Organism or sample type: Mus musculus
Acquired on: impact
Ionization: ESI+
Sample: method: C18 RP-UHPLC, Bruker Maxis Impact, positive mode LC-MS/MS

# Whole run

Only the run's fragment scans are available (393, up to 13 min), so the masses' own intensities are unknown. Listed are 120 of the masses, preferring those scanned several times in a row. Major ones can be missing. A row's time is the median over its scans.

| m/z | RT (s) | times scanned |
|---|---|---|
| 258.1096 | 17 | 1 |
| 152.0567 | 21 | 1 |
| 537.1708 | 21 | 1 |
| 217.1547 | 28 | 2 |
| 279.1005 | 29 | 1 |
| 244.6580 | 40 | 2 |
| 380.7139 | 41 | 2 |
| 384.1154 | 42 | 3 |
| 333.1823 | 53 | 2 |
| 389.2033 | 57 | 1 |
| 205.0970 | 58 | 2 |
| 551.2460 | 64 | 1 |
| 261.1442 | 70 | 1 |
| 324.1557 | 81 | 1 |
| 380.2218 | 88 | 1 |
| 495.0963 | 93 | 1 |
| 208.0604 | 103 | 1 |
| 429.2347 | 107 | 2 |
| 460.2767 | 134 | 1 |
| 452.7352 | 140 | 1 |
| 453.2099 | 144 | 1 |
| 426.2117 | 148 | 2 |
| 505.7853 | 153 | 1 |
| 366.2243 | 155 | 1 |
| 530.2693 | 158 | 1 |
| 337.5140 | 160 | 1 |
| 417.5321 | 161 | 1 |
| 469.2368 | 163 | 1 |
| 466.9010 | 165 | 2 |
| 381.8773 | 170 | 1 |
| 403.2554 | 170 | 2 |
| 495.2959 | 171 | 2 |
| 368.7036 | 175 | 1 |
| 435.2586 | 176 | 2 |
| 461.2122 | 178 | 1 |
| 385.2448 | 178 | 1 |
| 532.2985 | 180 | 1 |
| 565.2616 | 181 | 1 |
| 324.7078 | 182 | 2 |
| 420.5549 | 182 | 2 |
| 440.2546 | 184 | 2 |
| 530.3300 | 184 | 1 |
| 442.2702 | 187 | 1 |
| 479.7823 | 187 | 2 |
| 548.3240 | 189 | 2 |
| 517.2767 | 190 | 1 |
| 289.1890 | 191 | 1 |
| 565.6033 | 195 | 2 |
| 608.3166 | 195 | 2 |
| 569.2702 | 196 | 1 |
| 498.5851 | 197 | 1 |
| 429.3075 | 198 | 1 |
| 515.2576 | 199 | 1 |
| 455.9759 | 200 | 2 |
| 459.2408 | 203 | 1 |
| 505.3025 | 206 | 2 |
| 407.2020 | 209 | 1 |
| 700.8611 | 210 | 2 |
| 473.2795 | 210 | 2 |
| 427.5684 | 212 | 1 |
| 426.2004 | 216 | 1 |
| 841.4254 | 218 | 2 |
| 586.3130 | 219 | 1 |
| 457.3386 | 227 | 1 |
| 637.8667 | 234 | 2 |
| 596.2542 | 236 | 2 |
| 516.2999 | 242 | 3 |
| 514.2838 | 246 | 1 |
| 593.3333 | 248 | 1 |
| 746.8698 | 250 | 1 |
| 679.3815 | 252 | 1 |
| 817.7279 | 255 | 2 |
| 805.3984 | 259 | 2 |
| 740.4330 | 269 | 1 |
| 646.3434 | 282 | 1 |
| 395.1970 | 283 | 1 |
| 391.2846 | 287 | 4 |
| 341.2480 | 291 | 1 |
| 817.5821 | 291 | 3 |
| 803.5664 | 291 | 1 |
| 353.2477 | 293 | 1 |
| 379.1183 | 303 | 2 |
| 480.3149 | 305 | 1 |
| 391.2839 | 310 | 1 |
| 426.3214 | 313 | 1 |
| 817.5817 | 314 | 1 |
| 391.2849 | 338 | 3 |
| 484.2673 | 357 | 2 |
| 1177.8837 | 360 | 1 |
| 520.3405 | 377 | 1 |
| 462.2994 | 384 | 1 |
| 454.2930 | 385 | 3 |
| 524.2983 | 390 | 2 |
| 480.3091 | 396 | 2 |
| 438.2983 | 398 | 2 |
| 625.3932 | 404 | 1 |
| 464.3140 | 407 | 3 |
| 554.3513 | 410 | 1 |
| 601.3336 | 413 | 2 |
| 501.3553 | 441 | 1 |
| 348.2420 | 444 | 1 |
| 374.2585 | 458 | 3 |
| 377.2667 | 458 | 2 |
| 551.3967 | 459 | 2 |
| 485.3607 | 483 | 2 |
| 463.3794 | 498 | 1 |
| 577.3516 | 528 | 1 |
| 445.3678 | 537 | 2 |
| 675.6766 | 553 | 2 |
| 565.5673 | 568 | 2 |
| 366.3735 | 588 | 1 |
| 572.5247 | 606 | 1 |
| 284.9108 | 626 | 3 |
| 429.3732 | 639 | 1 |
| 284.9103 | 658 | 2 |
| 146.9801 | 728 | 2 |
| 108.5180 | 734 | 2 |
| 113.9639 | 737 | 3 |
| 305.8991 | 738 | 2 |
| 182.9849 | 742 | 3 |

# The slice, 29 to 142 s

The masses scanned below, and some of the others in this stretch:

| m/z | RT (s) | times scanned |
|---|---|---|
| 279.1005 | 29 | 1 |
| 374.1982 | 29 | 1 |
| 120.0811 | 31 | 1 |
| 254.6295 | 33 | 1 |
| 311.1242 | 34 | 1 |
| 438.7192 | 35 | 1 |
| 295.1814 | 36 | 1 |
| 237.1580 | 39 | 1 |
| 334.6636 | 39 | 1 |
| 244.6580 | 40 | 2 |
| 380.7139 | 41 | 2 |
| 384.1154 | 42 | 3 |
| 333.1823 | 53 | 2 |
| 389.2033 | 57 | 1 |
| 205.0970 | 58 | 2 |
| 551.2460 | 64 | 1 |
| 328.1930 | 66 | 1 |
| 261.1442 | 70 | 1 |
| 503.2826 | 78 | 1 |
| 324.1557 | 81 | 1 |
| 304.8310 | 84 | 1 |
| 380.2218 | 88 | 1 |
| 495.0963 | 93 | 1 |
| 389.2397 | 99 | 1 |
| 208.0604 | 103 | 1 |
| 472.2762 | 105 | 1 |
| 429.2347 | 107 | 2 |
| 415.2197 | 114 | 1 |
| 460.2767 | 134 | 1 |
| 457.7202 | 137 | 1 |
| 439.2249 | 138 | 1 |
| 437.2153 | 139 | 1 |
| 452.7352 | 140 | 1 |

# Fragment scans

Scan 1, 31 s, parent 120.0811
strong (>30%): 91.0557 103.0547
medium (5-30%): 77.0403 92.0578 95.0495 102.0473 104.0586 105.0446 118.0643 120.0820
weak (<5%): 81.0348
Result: The ion is C8H10N+. A better scan would help confirm this.
Annotated peaks:
- 120.0820 precursor
- 103.0547 C8H7+
- 102.0473 C8H6+•

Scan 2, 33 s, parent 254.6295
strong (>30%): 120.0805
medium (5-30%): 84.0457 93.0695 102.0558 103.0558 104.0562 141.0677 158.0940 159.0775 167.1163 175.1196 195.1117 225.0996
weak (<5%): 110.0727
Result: No formula scored well. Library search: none.

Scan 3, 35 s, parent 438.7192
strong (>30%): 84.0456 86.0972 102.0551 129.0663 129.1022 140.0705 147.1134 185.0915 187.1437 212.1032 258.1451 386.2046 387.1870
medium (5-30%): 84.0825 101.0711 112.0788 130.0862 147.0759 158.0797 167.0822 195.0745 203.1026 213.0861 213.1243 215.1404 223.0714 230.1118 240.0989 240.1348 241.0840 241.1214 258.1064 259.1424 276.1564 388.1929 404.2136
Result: Low-mass fragments fit 147.0759 C5H11N2O3+, 140.0705 C7H10NO2+, 130.0862 C6H12NO2+, 129.1022 C6H13N2O+, 129.0663 C5H9N2O2+, 102.0551 C4H8NO2+, 101.0711 C4H9N2O+, 86.0972 C5H12N+. Often a marker: 86.0972 (leucine or isoleucine immonium); isomers are possible. No formula scored well. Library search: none.

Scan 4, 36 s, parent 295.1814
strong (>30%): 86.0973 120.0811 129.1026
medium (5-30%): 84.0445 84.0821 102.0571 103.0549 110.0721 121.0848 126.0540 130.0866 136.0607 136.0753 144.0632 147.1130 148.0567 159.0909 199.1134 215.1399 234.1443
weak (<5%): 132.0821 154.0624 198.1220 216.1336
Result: Low-mass fragments fit 147.1130 C6H15N2O2+, 130.0866 C6H12NO2+, 129.1026 C6H13N2O+, 120.0811 C8H10N+, 103.0549 C8H7+, 84.0445 C4H6NO+. Often a marker: 120.0811 (phenylalanine immonium); isomers are possible. No formula scored well. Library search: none.

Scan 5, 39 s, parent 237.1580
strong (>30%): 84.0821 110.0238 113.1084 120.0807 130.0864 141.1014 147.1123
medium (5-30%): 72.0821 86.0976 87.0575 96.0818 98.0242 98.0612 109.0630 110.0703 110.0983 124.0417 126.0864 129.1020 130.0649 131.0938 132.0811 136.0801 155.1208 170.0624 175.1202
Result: Low-mass fragments fit 147.1123 C6H15N2O2+, 130.0864 C6H12NO2+, 120.0807 C8H10N+, 110.0238 C5H4NO2+. Often a marker: 120.0807 (phenylalanine immonium); isomers are possible. No formula scored well. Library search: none.

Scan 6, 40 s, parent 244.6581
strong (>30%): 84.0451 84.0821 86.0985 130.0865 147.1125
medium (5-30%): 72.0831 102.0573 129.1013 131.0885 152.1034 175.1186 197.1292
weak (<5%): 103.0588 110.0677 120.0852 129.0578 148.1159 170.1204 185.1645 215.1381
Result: No formula scored well. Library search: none.

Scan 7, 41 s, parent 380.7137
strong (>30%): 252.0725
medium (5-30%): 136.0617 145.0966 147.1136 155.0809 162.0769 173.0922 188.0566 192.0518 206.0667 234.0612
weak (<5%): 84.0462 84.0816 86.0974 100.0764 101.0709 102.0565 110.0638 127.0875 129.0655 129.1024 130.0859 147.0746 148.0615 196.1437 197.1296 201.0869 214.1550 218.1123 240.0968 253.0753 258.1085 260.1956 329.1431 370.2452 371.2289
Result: Low-mass fragments fit 173.0922 C7H13N2O3+, 145.0966 C6H13N2O2+, 136.0617 C5H6N5+. No formula scored well. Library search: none.

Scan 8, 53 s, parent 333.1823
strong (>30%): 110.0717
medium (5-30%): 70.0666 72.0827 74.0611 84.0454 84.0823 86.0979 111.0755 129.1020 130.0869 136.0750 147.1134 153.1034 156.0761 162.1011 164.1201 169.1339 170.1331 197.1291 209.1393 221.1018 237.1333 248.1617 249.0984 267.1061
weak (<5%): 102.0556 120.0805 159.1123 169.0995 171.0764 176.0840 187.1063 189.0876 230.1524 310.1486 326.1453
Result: Low-mass fragments fit 169.1339 C9H17N2O+, 130.0869 C6H12NO2+. No formula scored well. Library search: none.

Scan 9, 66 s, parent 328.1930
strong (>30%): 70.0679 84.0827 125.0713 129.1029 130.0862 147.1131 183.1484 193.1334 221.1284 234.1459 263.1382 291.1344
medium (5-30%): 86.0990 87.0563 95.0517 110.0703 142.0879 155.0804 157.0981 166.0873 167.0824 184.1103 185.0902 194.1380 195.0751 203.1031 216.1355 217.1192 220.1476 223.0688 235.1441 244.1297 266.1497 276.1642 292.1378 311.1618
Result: Low-mass fragments fit 130.0862 C6H12NO2+, 125.0713 C6H9N2O+. No formula scored well. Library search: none.

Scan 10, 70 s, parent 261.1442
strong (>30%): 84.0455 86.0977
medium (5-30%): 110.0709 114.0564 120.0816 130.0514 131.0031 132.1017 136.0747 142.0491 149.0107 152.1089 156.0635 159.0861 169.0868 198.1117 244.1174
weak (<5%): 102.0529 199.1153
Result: The ion is C11H21N2O5+. A better scan would help confirm this.

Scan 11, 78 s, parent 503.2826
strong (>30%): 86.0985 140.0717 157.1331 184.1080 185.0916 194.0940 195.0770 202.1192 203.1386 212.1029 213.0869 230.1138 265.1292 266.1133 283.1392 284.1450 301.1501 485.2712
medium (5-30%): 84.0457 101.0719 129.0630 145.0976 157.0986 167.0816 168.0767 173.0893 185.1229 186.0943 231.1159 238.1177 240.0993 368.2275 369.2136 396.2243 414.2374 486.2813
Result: C21H39N6O8+; most likely C21H38N6O8 as [M+H]+. No structure assigned. Likely class: Carboxylic acids and derivatives.
Annotated peaks:
- 485.2712 C21H37N6O7+
- 396.2243 C18H30N5O5+
- 369.2136 C17H29N4O5+
- 368.2275 C16H34NO8+
- 301.1501 C12H21N4O5+
- 266.1133 C12H16N3O4+
- 240.0993 C12H16O5+•
- 230.1138 C9H16N3O4+
- 213.0869 C9H13N2O4+
- 212.1029 C9H14N3O3+
- 203.1386 C9H19N2O3+
- 202.1192 C8H16N3O3+
- 195.0770 C9H11N2O3+
- 194.0940 C11H14O3+•
- 185.0916 C8H13N2O3+
- 184.1080 C8H14N3O2+
- 168.0767 C7H10N3O2+
- 167.0816 C8H11N2O2+
- 157.1331 C8H17N2O+
- 145.0976 C6H13N2O2+
- 140.0717 C7H10NO2+
- 101.0719 C4H9N2O+
Candidates for C21H38N6O8 [M+H]+, with the chance of each:
- 13% CC(C)CC(NC(=O)C(C)NC(=O)C(NC(=O)C(N)CCC(N)=O)C(C)O)C(=O)NC(C)C(=O)O (in silico)
- 87% something else

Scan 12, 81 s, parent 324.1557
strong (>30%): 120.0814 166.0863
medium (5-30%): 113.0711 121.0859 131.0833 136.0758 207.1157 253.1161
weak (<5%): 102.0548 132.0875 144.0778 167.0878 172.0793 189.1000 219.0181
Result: [M+H]+ of C15H21N3O5; probably Ala-Ser-Phe, CC(N)C(=O)NC(CO)C(=O)NC(Cc1ccccc1)C(=O)O or a near isomer. Likely class: Polypeptides.
Annotated peaks:
- 166.0863 C9H12NO2+
- 136.0758 C8H10NO+
- 120.0814 C8H10N+
- 113.0711 C5H9N2O+

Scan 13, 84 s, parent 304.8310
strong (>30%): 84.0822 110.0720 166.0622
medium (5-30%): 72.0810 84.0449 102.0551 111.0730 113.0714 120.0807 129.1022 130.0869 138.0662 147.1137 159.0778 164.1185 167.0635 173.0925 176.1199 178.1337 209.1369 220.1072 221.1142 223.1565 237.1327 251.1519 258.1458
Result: Low-mass fragments fit 102.0551 C4H8NO2+, 84.0449 C4H6NO+, 72.0810 C4H10N+. No formula scored well. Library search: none.

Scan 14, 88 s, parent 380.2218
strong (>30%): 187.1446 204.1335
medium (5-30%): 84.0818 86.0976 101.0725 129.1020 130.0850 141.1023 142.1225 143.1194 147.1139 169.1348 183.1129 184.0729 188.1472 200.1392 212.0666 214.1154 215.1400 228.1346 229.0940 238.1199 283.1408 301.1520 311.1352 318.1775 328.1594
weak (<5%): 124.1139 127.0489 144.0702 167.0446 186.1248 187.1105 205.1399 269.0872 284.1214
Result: Low-mass fragments fit 142.1225 C8H16NO+, 141.1023 C7H13N2O+. No formula scored well. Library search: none.

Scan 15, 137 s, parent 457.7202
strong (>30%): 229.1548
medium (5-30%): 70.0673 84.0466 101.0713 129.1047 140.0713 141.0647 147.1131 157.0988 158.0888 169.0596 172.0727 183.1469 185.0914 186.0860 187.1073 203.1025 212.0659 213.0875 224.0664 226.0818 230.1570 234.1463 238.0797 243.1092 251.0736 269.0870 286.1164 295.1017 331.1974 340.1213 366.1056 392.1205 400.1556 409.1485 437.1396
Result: Low-mass fragments fit 147.1131 C6H15N2O2+, 140.0713 C7H10NO2+, 101.0713 C4H9N2O+. No formula scored well. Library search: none.

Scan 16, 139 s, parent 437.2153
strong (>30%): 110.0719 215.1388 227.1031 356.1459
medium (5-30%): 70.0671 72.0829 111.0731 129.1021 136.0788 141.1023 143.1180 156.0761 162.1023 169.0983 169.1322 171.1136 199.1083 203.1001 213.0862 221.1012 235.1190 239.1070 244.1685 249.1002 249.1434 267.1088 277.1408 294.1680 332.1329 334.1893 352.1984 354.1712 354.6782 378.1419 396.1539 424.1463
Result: Ion formula probably C19H29N6O6+.
Annotated peaks:
- 378.1419 C16H20N5O6+
- 352.1984 C16H26N5O4+
- 294.1680 C14H22N4O3+•
- 267.1088 C11H15N4O4+
- 249.1002 C13H15NO4+•
- 235.1190 C11H15N4O2+
- 221.1012 C9H17O6+
- 215.1388 C10H19N2O3+
- 199.1083 C9H15N2O3+
- 171.1136 C8H15N2O2+
- 162.1023 C9H12N3+
- 156.0761 C6H10N3O2+
- 143.1180 C7H15N2O+
- 141.1023 C7H13N2O+
- 129.1021 C6H13N2O+
- 110.0719 C5H8N3+

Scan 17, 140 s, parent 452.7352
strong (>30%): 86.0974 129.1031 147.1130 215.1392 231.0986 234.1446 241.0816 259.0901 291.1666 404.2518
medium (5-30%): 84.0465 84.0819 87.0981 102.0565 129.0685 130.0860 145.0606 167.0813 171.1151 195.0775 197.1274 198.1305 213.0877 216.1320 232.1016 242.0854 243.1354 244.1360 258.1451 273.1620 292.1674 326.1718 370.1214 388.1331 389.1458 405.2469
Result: Low-mass fragments fit 147.1130 C6H15N2O2+, 145.0606 C5H9N2O3+. No formula scored well. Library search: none.

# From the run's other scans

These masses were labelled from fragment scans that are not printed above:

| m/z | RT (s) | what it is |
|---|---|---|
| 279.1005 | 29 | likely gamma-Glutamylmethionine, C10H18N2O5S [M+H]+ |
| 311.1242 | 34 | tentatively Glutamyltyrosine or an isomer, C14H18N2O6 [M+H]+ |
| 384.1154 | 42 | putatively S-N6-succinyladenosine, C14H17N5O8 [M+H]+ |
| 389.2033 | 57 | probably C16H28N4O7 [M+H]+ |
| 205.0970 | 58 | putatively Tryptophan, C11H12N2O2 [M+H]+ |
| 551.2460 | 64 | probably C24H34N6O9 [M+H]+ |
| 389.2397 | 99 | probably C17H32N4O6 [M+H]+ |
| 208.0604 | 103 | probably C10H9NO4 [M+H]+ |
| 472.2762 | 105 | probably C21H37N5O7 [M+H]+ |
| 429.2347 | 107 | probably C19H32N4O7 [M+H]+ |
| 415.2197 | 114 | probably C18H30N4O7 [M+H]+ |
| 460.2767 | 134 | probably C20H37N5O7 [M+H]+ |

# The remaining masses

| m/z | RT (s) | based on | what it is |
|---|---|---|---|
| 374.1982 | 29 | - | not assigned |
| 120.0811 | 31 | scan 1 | probably C8H10N+ |
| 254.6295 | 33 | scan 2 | not assigned |
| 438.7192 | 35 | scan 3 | not assigned |
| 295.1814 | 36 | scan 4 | not assigned |
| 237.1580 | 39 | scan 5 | not assigned |
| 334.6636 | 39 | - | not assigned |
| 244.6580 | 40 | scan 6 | not assigned |
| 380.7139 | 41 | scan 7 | not assigned |
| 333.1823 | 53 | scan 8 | not assigned |
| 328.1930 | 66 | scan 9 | not assigned |
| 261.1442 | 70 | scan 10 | probably C11H21N2O5+ |
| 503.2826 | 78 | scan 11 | probably C21H38N6O8 [M+H]+ |
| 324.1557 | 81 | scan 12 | likely Ala-Ser-Phe or an isomer, C15H21N3O5 [M+H]+ |
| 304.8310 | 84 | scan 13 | not assigned |
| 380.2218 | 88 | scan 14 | not assigned |
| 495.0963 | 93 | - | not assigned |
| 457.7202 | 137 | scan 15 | not assigned |
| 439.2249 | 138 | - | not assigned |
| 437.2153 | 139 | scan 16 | tentatively C19H29N6O6+ |
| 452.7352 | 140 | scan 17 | not assigned |